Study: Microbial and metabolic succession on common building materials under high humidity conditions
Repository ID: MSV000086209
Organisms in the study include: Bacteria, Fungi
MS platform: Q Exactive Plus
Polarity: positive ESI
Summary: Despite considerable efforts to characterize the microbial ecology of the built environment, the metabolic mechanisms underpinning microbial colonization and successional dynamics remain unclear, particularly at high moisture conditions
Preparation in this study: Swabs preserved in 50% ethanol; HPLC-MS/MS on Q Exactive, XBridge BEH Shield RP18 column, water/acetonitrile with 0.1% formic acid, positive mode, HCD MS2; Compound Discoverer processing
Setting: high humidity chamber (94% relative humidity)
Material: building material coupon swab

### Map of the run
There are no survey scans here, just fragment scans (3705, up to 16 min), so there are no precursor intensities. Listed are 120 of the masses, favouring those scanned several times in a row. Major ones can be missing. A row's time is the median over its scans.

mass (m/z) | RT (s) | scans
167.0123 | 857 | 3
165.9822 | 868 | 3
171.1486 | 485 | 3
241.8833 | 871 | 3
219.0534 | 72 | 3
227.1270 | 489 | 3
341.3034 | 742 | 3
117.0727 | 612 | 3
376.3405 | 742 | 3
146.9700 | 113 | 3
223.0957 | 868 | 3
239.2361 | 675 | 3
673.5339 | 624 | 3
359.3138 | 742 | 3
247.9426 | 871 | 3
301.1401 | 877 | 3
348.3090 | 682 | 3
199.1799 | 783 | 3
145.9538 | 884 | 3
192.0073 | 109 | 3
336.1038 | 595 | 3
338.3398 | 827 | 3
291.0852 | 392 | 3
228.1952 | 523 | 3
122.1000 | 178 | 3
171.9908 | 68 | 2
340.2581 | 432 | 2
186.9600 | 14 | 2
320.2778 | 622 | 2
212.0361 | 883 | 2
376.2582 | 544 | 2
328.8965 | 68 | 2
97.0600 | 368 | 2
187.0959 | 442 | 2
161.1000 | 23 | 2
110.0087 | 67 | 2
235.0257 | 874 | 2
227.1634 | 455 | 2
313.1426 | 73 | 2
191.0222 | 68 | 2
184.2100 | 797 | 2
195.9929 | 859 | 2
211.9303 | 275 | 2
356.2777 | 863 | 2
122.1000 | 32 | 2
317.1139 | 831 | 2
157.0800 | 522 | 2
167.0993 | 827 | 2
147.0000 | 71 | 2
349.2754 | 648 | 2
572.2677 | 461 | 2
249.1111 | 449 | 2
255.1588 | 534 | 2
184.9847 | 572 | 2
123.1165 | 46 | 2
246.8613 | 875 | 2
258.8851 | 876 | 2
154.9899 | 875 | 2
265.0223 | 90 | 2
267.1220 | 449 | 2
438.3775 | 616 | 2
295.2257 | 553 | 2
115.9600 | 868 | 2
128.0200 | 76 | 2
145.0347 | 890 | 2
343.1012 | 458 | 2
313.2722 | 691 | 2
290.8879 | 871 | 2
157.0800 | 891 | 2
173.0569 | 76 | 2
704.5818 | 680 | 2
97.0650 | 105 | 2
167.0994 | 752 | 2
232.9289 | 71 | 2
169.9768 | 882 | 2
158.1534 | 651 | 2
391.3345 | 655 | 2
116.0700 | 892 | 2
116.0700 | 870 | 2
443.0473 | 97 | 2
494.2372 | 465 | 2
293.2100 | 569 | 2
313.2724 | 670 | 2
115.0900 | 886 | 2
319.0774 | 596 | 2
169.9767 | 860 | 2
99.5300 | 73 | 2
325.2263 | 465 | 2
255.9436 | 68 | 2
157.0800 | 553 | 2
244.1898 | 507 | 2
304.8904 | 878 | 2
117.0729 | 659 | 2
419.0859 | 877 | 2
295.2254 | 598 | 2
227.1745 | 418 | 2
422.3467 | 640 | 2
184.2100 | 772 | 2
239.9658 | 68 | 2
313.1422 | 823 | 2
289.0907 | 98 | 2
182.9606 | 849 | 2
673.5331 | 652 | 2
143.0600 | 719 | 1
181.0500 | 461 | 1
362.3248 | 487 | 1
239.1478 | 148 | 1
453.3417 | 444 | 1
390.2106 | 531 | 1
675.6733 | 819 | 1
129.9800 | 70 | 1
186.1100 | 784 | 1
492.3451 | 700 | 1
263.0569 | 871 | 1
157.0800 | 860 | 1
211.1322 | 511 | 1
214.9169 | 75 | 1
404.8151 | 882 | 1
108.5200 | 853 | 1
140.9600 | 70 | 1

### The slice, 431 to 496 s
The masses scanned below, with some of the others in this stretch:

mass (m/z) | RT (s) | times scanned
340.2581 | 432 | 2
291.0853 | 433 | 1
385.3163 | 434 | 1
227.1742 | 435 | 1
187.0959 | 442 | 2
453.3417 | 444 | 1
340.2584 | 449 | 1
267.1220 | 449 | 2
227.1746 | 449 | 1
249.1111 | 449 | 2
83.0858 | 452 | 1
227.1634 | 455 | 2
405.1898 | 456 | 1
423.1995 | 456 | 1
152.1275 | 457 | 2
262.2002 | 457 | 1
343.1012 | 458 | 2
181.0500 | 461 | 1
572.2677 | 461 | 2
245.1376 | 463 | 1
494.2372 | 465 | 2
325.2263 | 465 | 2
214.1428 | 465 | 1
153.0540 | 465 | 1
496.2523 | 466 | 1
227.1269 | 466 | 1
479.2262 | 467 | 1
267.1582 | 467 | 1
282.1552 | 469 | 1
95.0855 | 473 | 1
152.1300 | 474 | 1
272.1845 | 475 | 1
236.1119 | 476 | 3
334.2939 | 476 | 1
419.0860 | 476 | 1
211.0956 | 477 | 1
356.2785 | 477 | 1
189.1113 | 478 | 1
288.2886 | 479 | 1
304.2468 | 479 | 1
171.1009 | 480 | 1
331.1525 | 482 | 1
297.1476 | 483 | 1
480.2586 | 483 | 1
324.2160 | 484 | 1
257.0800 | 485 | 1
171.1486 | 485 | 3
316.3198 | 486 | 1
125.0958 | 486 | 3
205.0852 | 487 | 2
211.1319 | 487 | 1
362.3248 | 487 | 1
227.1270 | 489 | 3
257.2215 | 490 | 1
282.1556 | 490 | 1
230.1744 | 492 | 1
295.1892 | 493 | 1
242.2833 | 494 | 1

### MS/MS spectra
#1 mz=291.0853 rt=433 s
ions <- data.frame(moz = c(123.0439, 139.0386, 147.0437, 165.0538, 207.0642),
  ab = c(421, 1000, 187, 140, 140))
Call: epicatechin, C15H14O6, [M+H]+, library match (level 2). SMILES Oc1cc(O)c2c(c1)OC(c1ccc(O)c(O)c1)C(O)C2 Could also be 3`,4,4`,5,7-Pentahydroxyflavan (Oc1cc(O)c2c(c1)OC(c1ccc(O)c(O)c1)CC2O). Compound class: Phenylpropanoids and polyketides / Flavonoids.
Peak assignments:
- 207.0642 = C11H11O4+ (C4H4O2 lost)
- 165.0538 = C9H9O3+ (C6H6O3 lost)
- 147.0437 = C9H7O2+ (C6H8O4 lost)
- 139.0386 = C7H7O3+ (C8H8O3 lost)
- 123.0439 = C7H7O2+ (C8H8O4 lost)

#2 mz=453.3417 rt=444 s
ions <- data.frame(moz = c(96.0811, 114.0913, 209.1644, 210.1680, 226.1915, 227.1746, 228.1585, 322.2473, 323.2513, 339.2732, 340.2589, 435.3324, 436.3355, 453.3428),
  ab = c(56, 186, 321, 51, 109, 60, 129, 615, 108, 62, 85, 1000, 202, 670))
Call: Ion formula C24H45N4O4+; adduct and structure open. Class: Lactams.
Peak assignments:
- 453.3428 = precursor
- 435.3324 = C24H43N4O3+ (H2O lost)
- 340.2589 = C18H34N3O3+ (C6H11NO lost)
- 339.2732 = C18H35N4O2+ (C6H10O2 lost)
- 322.2473 = C18H32N3O2+ (C6H13NO2 lost)
- 228.1585 = C12H22NO3+
- 227.1746 = C12H23N2O2+
- 226.1915 = C12H24N3O+
- 209.1644 = C12H21N2O+
- 114.0913 = C6H12NO+
- 96.0811 = C6H10N+

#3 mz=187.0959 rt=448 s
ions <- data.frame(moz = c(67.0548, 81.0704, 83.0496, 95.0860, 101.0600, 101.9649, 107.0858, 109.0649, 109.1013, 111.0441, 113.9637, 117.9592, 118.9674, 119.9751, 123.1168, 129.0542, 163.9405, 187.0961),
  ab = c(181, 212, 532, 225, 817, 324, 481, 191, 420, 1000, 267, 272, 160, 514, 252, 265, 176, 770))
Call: Ion formula C9H15O4+; adduct and structure open.
Peak assignments:
- 187.0961 = precursor
- 129.0542 = C6H9O3+ (C3H6O lost)
- 111.0441 = C6H7O2+ (C3H8O2 lost)
- 109.1013 = C8H13+ (CH2O4 lost)
- 109.0649 = C7H9O+ (C2H6O3 lost)
- 107.0858 = C8H11+ (CH4O4 lost)
- 101.0600 = C5H9O2+ (C4H6O2 lost)
- 95.0860 = C7H11+ (C2H4O4 lost)
- 83.0496 = C5H7O+ (C4H8O3 lost)
- 81.0704 = C6H9+ (C3H6O4 lost)
- 67.0548 = C5H7+ (C4H8O4 lost)

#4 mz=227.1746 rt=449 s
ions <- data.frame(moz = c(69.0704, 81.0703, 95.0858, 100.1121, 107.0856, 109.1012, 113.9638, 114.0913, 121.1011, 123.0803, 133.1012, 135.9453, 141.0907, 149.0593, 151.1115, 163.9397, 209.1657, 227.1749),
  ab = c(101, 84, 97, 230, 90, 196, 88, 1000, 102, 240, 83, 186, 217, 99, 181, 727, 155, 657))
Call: Ion formula C12H23N2O2+; adduct and structure open.
Peak assignments:
- 227.1749 = precursor
- 209.1657 = C12H21N2O+ (H2O lost)
- 151.1115 = C10H15O+ (C2H8N2O lost)
- 141.0907 = C8H13O2+ (C4H10N2 lost)
- 133.1012 = C10H13+
- 123.0803 = C8H11O+ (C4H12N2O lost)
- 121.1011 = C9H13+ (C3H10N2O2 lost)
- 114.0913 = C6H12NO+ (C6H11NO lost)
- 109.1012 = C8H13+ (C4H10N2O2 lost)
- 107.0856 = C8H11+ (C4H12N2O2 lost)
- 100.1121 = C6H14N+ (C6H9NO2 lost)
- 95.0858 = C7H11+ (C5H12N2O2 lost)
- 81.0703 = C6H9+ (C6H14N2O2 lost)
- 69.0704 = C5H9+ (C7H14N2O2 lost)

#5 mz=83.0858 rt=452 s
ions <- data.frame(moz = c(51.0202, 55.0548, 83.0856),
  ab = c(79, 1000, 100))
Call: Ion formula C6H11+; adduct and structure open.
Peak assignments:
- 83.0856 = precursor
- 55.0548 = C4H7+ (C2H4 lost)

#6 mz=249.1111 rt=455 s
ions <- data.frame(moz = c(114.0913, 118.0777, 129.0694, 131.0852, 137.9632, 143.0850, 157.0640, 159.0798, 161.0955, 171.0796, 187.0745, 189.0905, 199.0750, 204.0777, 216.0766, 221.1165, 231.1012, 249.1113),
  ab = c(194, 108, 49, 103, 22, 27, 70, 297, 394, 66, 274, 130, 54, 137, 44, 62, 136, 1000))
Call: Ion formula C14H17O4+; adduct and structure open.
Peak assignments:
- 249.1113 = precursor
- 231.1012 = C14H15O3+ (H2O lost)
- 221.1165 = C13H17O3+ (CO lost)
- 216.0766 = C13H12O3+•
- 204.0777 = C12H12O3+•
- 199.0750 = C13H11O2+
- 189.0905 = C12H13O2+ (C2H4O2 lost)
- 187.0745 = C12H11O2+ (C2H6O2 lost)
- 171.0796 = C12H11O+ (C2H6O3 lost)
- 161.0955 = C11H13O+ (C3H4O3 lost)
- 159.0798 = C11H11O+ (C3H6O3 lost)
- 157.0640 = C11H9O+ (C3H8O3 lost)
- 143.0850 = C11H11+ (C3H6O4 lost)
- 131.0852 = C10H11+ (C4H6O4 lost)
- 129.0694 = C10H9+ (C4H8O4 lost)
- 118.0777 = C9H10+•

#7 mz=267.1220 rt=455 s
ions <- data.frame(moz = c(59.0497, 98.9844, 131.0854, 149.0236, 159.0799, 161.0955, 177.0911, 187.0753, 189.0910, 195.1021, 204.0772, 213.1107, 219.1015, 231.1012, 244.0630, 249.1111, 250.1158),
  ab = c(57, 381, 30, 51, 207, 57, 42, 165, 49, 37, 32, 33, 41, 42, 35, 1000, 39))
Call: C14H19O5+; most likely C14H18O5 as [M+H]+. No structure assigned.
Peak assignments:
- 249.1111 = C14H17O4+ (H2O lost)
- 231.1012 = C14H15O3+ (2 H2O lost)
- 219.1015 = C13H15O3+ (CH4O2 lost)
- 189.0910 = C12H13O2+ (C2H6O3 lost)
- 187.0753 = C12H11O2+
- 177.0911 = C11H13O2+ (C3H6O3 lost)
- 161.0955 = C11H13O+ (C3H6O4 lost)
- 159.0799 = C11H11O+ (C3H8O4 lost)
- 149.0236 = C8H5O3+ (C6H14O2 lost)
- 59.0497 = C3H7O+

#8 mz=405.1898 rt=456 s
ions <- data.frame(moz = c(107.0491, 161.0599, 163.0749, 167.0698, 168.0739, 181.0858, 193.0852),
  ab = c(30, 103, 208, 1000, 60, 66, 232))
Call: Ion formula C22H29O7+; adduct and structure open.
Peak assignments:
- 193.0852 = C11H13O3+
- 181.0858 = C10H13O3+
- 167.0698 = C9H11O3+
- 163.0749 = C10H11O2+
- 161.0599 = C10H9O2+

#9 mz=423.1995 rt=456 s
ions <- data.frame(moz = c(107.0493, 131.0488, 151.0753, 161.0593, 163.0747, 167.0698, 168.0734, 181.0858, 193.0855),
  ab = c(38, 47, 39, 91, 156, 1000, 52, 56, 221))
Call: Tentatively 5,5'-Dimethoxysecoisolariciresinol, COc1cc(CC(CO)C(CO)Cc2cc(OC)c(O)c(OC)c2)cc(OC)c1O (C22H30O8, [M+H]+). Class: Dibenzylbutane lignans.
Peak assignments:
- 193.0855 = C11H13O3+
- 181.0858 = C10H13O3+
- 167.0698 = C9H11O3+
- 163.0747 = C10H11O2+
- 161.0593 = C10H9O2+
- 131.0488 = C9H7O+
Candidates for C22H30O8 [M+H]+, with the chance of each:
- 5,5'-Dimethoxysecoisolariciresinol, COc1cc(CC(CO)C(CO)Cc2cc(OC)c(O)c(OC)c2)cc(OC)c1O (0.55)
- COc1cc(CC(O)C(O)CC(O)CCc2cc(OC)c(O)c(OC)c2)ccc1O (0.04)
- none of these (0.41)

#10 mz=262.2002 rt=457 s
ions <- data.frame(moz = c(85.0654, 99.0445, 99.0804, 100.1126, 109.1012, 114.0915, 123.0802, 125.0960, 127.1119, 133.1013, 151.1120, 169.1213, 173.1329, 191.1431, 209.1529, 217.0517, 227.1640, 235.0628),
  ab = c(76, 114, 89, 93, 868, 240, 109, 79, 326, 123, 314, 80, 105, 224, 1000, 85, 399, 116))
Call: Ion formula C13H28NO4+; adduct and structure open.
Peak assignments:
- 227.1640 = C13H23O3+ (H2O + NH3 lost)
- 209.1529 = C13H21O2+ (2 H2O + NH3 lost)
- 191.1431 = C13H19O+
- 173.1329 = C13H17+
- 169.1213 = C10H17O2+
- 151.1120 = C10H15O+
- 133.1013 = C10H13+
- 127.1119 = C8H15O+ (C5H13NO3 lost)
- 125.0960 = C8H13O+
- 123.0802 = C8H11O+
- 109.1012 = C8H13+
- 99.0804 = C6H11O+ (C7H17NO3 lost)
- 99.0445 = C5H7O2+
- 85.0654 = C5H9O+ (C8H19NO3 lost)

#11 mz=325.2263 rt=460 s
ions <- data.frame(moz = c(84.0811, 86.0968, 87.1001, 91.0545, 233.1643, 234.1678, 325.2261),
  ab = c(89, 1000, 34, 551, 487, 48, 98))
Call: Denatonium, C21H29N2O, [M]+, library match (level 2). SMILES Cc1cccc(C)c1NC(=O)C[N+](CC)(CC)Cc1ccccc1. Class: Organic acids and derivatives > Carboxylic acids and derivatives.
Peak assignments:
- 325.2261 = precursor
- 233.1643 = C14H21N2O+ (C7H8 lost)
- 91.0545 = C7H7+ benzyl/tropylium
- 86.0968 = C5H12N+
- 84.0811 = C5H10N+

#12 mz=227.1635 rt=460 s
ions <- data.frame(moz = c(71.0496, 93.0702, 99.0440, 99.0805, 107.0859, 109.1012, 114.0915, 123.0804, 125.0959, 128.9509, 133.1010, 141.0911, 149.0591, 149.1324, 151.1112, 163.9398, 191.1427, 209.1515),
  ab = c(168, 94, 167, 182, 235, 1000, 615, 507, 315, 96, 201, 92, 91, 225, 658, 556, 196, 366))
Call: C13H23O3+; most likely C13H22O3 as [M+H]+. No structure assigned.
Peak assignments:
- 191.1427 = C13H19O+ (2 H2O lost)
- 151.1112 = C10H15O+ (C3H8O2 lost)
- 149.1324 = C11H17+ (C2H6O3 lost)
- 141.0911 = C8H13O2+ (C5H10O lost)
- 133.1010 = C10H13+
- 125.0959 = C8H13O+ (C5H10O2 lost)
- 123.0804 = C8H11O+ (C5H12O2 lost)
- 109.1012 = C8H13+ (C5H10O3 lost)
- 107.0859 = C8H11+ (C5H12O3 lost)
- 99.0805 = C6H11O+ (C7H12O2 lost)
- 99.0440 = C5H7O2+ (C8H16O lost)
- 93.0702 = C7H9+ (C6H14O3 lost)
- 71.0496 = C4H7O+ (C9H16O2 lost)

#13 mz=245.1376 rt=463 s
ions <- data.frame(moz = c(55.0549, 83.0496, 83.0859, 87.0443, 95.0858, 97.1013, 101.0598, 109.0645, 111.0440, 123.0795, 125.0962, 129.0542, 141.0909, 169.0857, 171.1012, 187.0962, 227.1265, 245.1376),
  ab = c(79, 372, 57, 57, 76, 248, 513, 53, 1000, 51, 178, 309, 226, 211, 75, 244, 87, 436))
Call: Ion formula C12H21O5+; adduct and structure open.
Peak assignments:
- 245.1376 = precursor
- 227.1265 = C12H19O4+ (H2O lost)
- 187.0962 = C9H15O4+ (C3H6O lost)
- 171.1012 = C9H15O3+ (C3H6O2 lost)
- 169.0857 = C9H13O3+ (C3H8O2 lost)
- 141.0909 = C8H13O2+ (C4H8O3 lost)
- 129.0542 = C6H9O3+ (C6H12O2 lost)
- 125.0962 = C8H13O+ (C4H8O4 lost)
- 123.0795 = C8H11O+ (C4H10O4 lost)
- 111.0440 = C6H7O2+ (C6H14O3 lost)
- 109.0645 = C7H9O+ (C5H12O4 lost)
- 101.0598 = C5H9O2+ (C7H12O3 lost)
- 97.1013 = C7H13+ (C5H8O5 lost)
- 95.0858 = C7H11+ (C5H10O5 lost)
- 87.0443 = C4H7O2+ (C8H14O3 lost)
- 83.0859 = C6H11+ (C6H10O5 lost)
- 83.0496 = C5H7O+ (C7H14O4 lost)
- 55.0549 = C4H7+ (C8H14O5 lost)

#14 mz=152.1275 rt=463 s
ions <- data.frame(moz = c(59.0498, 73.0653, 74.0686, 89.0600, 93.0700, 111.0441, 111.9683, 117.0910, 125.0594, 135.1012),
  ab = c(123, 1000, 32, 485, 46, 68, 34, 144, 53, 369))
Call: C6H18NO3+; most likely C6H14O3 as [M+NH4]+. No structure assigned. Class: Organooxygen compounds.
Peak assignments:
- 135.1012 = C6H15O3+ (NH3 lost)
- 117.0910 = C6H13O2+ (H2O + NH3 lost)
- 89.0600 = C4H9O2+
- 73.0653 = C4H9O+
- 59.0498 = C3H7O+
Candidates for C6H14O3 [M+NH4]+, with the chance of each:
- 2-(2-Ethoxyethoxy)ethanol, CCOCCOCCO (0.50)
- none of these (0.50)

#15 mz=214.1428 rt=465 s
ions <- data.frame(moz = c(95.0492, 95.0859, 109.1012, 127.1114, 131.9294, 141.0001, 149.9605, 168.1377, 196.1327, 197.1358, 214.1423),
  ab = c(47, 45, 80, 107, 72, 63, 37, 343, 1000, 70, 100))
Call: Ion formula C11H20NO3+; adduct and structure open.
Peak assignments:
- 214.1423 = precursor
- 196.1327 = C11H18NO2+ (H2O lost)
- 168.1377 = C10H18NO+ (CH2O2 lost)
- 127.1114 = C8H15O+ (C3H5NO2 lost)
- 109.1012 = C8H13+ (C3H7NO3 lost)
- 95.0859 = C7H11+ (C4H9NO3 lost)
- 95.0492 = C6H7O+ (C5H13NO2 lost)

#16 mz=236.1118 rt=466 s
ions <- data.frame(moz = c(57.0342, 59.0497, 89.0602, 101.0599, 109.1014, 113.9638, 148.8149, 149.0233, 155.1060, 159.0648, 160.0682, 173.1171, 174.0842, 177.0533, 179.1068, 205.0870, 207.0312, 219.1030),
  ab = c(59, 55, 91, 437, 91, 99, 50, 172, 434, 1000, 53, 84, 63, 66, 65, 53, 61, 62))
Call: C9H18NO6+; most likely C9H14O6 as [M+NH4]+. No structure assigned.
Peak assignments:
- 159.0648 = C7H11O4+ (C2H7NO2 lost)
- 109.1014 = C8H13+ (CH5NO6 lost)
- 101.0599 = C5H9O2+ (C4H9NO4 lost)
- 89.0602 = C4H9O2+ (C5H9NO4 lost)
- 59.0497 = C3H7O+ (C6H11NO5 lost)
- 57.0342 = C3H5O+ (C6H13NO5 lost)

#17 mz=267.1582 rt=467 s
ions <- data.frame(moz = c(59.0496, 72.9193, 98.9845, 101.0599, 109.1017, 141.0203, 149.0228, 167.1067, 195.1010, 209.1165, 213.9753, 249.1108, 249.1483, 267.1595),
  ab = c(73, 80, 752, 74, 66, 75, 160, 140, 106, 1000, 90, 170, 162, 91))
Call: Ion formula C15H23O4+; adduct and structure open.
Peak assignments:
- 267.1595 = precursor
- 249.1483 = C15H21O3+ (H2O lost)
- 209.1165 = C12H17O3+ (C3H6O lost)
- 195.1010 = C11H15O3+ (C4H8O lost)
- 167.1067 = C10H15O2+ (C5H8O2 lost)
- 109.1017 = C8H13+ (C7H10O4 lost)
- 101.0599 = C5H9O2+ (C10H14O2 lost)
- 59.0496 = C3H7O+

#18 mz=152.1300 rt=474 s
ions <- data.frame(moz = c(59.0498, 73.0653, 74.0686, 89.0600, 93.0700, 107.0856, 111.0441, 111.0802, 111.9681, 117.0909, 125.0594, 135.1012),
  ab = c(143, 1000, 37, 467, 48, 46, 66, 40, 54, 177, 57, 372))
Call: Unassigned.

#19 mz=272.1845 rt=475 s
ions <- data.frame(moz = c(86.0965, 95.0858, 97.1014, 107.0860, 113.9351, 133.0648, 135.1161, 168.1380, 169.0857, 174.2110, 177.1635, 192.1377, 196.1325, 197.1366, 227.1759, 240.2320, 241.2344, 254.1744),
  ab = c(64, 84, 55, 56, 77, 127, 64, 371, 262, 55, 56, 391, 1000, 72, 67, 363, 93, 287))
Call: C14H26NO4+; most likely C14H25NO4 as [M+H]+. No structure assigned.
Peak assignments:
- 254.1744 = C14H24NO3+ (H2O lost)
- 196.1325 = C11H18NO2+ (C3H8O2 lost)
- 192.1377 = C12H18NO+
- 177.1635 = C13H21+ (CH5NO4 lost)
- 169.0857 = C9H13O3+ (C5H13NO lost)
- 168.1380 = C10H18NO+ (C4H8O3 lost)
- 135.1161 = C10H15+ (C4H11NO4 lost)
- 133.0648 = C9H9O+
- 107.0860 = C8H11+ (C6H15NO4 lost)
- 97.1014 = C7H13+ (C7H13NO4 lost)
- 95.0858 = C7H11+ (C7H15NO4 lost)
- 86.0965 = C5H12N+ (C9H14O4 lost)

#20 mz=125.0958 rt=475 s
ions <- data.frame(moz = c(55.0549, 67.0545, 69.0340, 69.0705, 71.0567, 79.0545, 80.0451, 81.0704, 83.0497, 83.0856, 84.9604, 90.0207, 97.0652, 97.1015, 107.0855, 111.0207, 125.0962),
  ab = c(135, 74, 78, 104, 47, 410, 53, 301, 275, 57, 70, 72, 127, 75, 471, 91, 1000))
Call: Ion formula C8H13O+; adduct and structure open. Possibly formed in the source.
Peak assignments:
- 125.0962 = precursor
- 107.0855 = C8H11+ (H2O lost)
- 97.1015 = C7H13+ (CO lost)
- 97.0652 = C6H9O+ (C2H4 lost)
- 83.0856 = C6H11+ (C2H2O lost)
- 83.0497 = C5H7O+ (C3H6 lost)
- 81.0704 = C6H9+ (C2H4O lost)
- 79.0545 = C6H7+ (C2H6O lost)
- 69.0705 = C5H9+ (C3H4O lost)
- 69.0340 = C4H5O+ (C4H8 lost)
- 67.0545 = C5H7+ (C3H6O lost)
- 55.0549 = C4H7+ (C4H6O lost)

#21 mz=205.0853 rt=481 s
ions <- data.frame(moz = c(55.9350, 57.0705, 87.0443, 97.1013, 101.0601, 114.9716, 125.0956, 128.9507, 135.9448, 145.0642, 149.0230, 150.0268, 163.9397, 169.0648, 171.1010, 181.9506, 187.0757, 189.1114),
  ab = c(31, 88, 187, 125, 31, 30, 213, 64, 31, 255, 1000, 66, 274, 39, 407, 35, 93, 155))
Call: Ion formula C12H13O3+; adduct and structure open.
Peak assignments:
- 187.0757 = C12H11O2+ (H2O lost)
- 149.0230 = C8H5O3+ (C4H8 lost)
- 145.0642 = C10H9O+ (C2H4O2 lost)
- 87.0443 = C4H7O2+ (C8H6O lost)
- 57.0705 = C4H9+ (C8H4O3 lost)
Candidates for C12H14O4 [M+H-H2O]+, with the chance of each:
- Monobutyl phthalate, CCCCOC(=O)c1ccccc1C(=O)O (0.10)
- none of these (0.90)

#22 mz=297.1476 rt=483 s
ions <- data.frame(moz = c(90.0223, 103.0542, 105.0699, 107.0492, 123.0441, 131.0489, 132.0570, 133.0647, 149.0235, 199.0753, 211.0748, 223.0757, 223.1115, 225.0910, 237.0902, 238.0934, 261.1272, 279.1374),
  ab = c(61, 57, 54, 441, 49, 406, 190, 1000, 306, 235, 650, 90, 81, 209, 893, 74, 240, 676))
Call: Ion formula C19H21O3+; adduct and structure open.
Peak assignments:
- 279.1374 = C19H19O2+ (H2O lost)
- 261.1272 = C19H17O+ (2 H2O lost)
- 237.0902 = C16H13O2+ (C3H8O lost)
- 225.0910 = C15H13O2+ (C4H8O lost)
- 223.1115 = C16H15O+ (C3H6O2 lost)
- 223.0757 = C15H11O2+ (C4H10O lost)
- 211.0748 = C14H11O2+ (C5H10O lost)
- 199.0753 = C13H11O2+ (C6H10O lost)
- 149.0235 = C8H5O3+ (C11H16 lost)
- 133.0647 = C9H9O+ (C10H12O2 lost)
- 132.0570 = C9H8O+•
- 131.0489 = C9H7O+ (C10H14O2 lost)
- 123.0441 = C7H7O2+ (C12H14O lost)
- 107.0492 = C7H7O+ (C12H14O2 lost)
- 105.0699 = C8H9+ (C11H12O3 lost)
- 103.0542 = C8H7+ (C11H14O3 lost)

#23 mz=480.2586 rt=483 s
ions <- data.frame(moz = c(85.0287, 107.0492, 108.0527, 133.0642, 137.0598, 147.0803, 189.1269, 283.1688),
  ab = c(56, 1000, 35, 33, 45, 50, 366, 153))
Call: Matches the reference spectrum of 2-[1,7-bis(4-hydroxyphenyl)heptan-3-yloxy]-6-(hydroxymethyl)oxane-3,4,5-triol. Formula C25H34O8, ion [M+NH4]+, structure OCC1OC(OC(CCCCc2ccc(O)cc2)CCc2ccc(O)cc2)C(O)C(O)C1O. Regioisomers cannot be ruled out by MS2. (Phenylpropanoids and polyketides / Diarylheptanoids).
Peak assignments:
- 283.1688 = C19H23O2+ (C6H15NO6 lost)
- 189.1269 = C13H17O+
- 147.0803 = C10H11O+
- 133.0642 = C9H9O+
- 107.0492 = C7H7O+
- 85.0287 = C4H5O2+

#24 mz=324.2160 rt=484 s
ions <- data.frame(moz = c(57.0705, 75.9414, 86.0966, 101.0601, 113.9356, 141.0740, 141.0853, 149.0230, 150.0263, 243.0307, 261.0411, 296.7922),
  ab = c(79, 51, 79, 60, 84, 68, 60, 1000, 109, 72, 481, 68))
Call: C18H30NO4+; most likely C18H26O4 as [M+NH4]+. No structure assigned. Class: Benzene and substituted derivatives.
Peak assignments:
- 149.0230 = C8H5O3+
- 101.0601 = C5H9O2+
- 57.0705 = C4H9+
Candidates for C18H26O4 [M+NH4]+, with the chance of each:
- Dipentyl phthalate, CCCCCOC(=O)c1ccccc1C(=O)OCCCCC (0.17)
- CC(C)CCCOC(=O)c1ccccc1C(=O)OCC(C)C (0.15)
- 1-O-hexyl 2-O-(2-methylpropyl) benzene-1,2-dicarboxylate, CCCCCCOC(=O)c1ccccc1C(=O)OCC(C)C (0.07)
- Monoisodecyl phthalate, CC(C)CCCCCCCOC(=O)c1ccccc1C(=O)O (0.06)
- Diisopentyl phthalate, CC(C)CCOC(=O)c1ccccc1C(=O)OCCC(C)C (0.05)
- none of these (0.50)

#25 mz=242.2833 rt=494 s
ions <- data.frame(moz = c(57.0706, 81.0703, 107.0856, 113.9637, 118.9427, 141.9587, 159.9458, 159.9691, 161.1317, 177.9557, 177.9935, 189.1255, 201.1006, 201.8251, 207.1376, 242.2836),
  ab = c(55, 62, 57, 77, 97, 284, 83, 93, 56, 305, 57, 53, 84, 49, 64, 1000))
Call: Best ion formula, uncertain: C16H36N+.

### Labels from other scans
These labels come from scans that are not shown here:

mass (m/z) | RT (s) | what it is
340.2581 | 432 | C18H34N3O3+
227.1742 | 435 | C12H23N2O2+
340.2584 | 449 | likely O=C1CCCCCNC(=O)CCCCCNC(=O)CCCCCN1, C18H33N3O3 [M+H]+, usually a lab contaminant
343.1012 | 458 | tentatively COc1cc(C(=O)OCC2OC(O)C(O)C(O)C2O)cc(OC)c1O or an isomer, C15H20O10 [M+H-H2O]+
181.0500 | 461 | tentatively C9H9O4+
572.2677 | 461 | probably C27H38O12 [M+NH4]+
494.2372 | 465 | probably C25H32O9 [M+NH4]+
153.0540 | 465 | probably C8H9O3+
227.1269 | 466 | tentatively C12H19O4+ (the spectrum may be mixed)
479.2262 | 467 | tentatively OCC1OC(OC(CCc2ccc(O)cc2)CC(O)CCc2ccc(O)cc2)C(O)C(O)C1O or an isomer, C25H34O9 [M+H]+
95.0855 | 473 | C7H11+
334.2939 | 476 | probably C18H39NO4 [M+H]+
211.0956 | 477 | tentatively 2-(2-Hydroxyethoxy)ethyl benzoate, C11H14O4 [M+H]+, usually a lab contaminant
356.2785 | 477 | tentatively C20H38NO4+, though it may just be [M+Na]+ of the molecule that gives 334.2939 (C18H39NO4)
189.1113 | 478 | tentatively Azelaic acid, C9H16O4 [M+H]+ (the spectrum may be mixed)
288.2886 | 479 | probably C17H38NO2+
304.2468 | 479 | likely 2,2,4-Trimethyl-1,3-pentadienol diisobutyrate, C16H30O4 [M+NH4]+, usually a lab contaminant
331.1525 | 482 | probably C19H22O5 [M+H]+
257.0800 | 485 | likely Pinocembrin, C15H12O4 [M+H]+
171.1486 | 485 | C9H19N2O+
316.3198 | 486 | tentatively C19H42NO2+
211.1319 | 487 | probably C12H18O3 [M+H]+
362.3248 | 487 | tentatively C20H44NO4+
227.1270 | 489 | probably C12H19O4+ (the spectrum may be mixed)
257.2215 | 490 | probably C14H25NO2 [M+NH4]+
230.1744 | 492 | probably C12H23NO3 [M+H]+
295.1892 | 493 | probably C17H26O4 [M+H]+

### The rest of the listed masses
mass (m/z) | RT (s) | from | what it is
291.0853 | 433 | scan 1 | putatively epicatechin or an isomer, C15H14O6 [M+H]+
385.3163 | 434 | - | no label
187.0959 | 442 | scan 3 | C9H15O4+
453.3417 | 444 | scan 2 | C24H45N4O4+
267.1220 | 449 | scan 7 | probably C14H18O5 [M+H]+
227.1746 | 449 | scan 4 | C12H23N2O2+
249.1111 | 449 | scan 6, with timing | probably [M+H-H2O]+ of the molecule that gives 267.1220 (C14H18O5)
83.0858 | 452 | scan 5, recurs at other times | C6H11+ (perhaps background, or a peak's tail)
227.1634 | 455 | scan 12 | probably C13H22O3 [M+H]+
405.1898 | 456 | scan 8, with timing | probably [M+H-H2O]+ of the molecule that gives 423.1995 (tentatively 5,5'-Dimethoxysecoisolariciresinol)
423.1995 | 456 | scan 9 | tentatively 5,5'-Dimethoxysecoisolariciresinol, C22H30O8 [M+H]+
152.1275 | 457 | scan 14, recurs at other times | probably C6H14O3 [M+NH4]+ (perhaps background, or a peak's tail)
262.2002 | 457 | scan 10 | C13H28NO4+
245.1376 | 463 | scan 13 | C12H21O5+
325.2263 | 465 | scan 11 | putatively Denatonium, C21H29N2O [M]+, usually a lab contaminant
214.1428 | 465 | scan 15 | C11H20NO3+
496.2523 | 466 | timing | probably [M+NH4]+ of the molecule that gives 479.2262 (C25H34O9)
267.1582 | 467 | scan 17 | C15H23O4+
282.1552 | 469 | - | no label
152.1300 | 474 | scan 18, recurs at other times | no label (perhaps background, or a peak's tail)
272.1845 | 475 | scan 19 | probably C14H25NO4 [M+H]+
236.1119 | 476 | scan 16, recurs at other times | probably C9H14O6 [M+NH4]+ (perhaps background, or a peak's tail)
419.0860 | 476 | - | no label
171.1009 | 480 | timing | probably [M+H-H2O]+ of the molecule that gives 189.1113 (tentatively Azelaic acid)
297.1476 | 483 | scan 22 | C19H21O3+
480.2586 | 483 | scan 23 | putatively 2-[1,7-bis(4-hydroxyphenyl)heptan-3-yloxy]-6-(hydroxymethyl)oxane-3,4,5-triol or an isomer, C25H34O8 [M+NH4]+
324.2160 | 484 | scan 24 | probably C18H26O4 [M+NH4]+
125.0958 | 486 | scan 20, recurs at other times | C8H13O+ (perhaps background, or a peak's tail)
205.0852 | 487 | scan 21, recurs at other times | C12H13O3+ (perhaps background, or a peak's tail)
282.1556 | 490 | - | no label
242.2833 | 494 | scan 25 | tentatively C16H36N+

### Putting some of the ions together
- At 449 s, 2 masses probably come from one molecule, C14H18O5: 267.1220 [M+H]+ and 249.1111 [M+H-H2O]+.
- At 456 s, 2 masses probably come from one molecule, tentatively 5,5'-Dimethoxysecoisolariciresinol (C22H30O8): 423.1995 [M+H]+ and 405.1898 [M+H-H2O]+.
- At 467 s, 2 masses probably come from one molecule, tentatively OCC1OC(OC(CCc2ccc(O)cc2)CC(O)CCc2ccc(O)cc2)C(O)C(O)C1O or an isomer (C25H34O9): 479.2262 [M+H]+ and 496.2523 [M+NH4]+.
- At 478 s, 2 masses probably come from one molecule, tentatively Azelaic acid (C9H16O4): 189.1113 [M+H]+ and 171.1009 [M+H-H2O]+.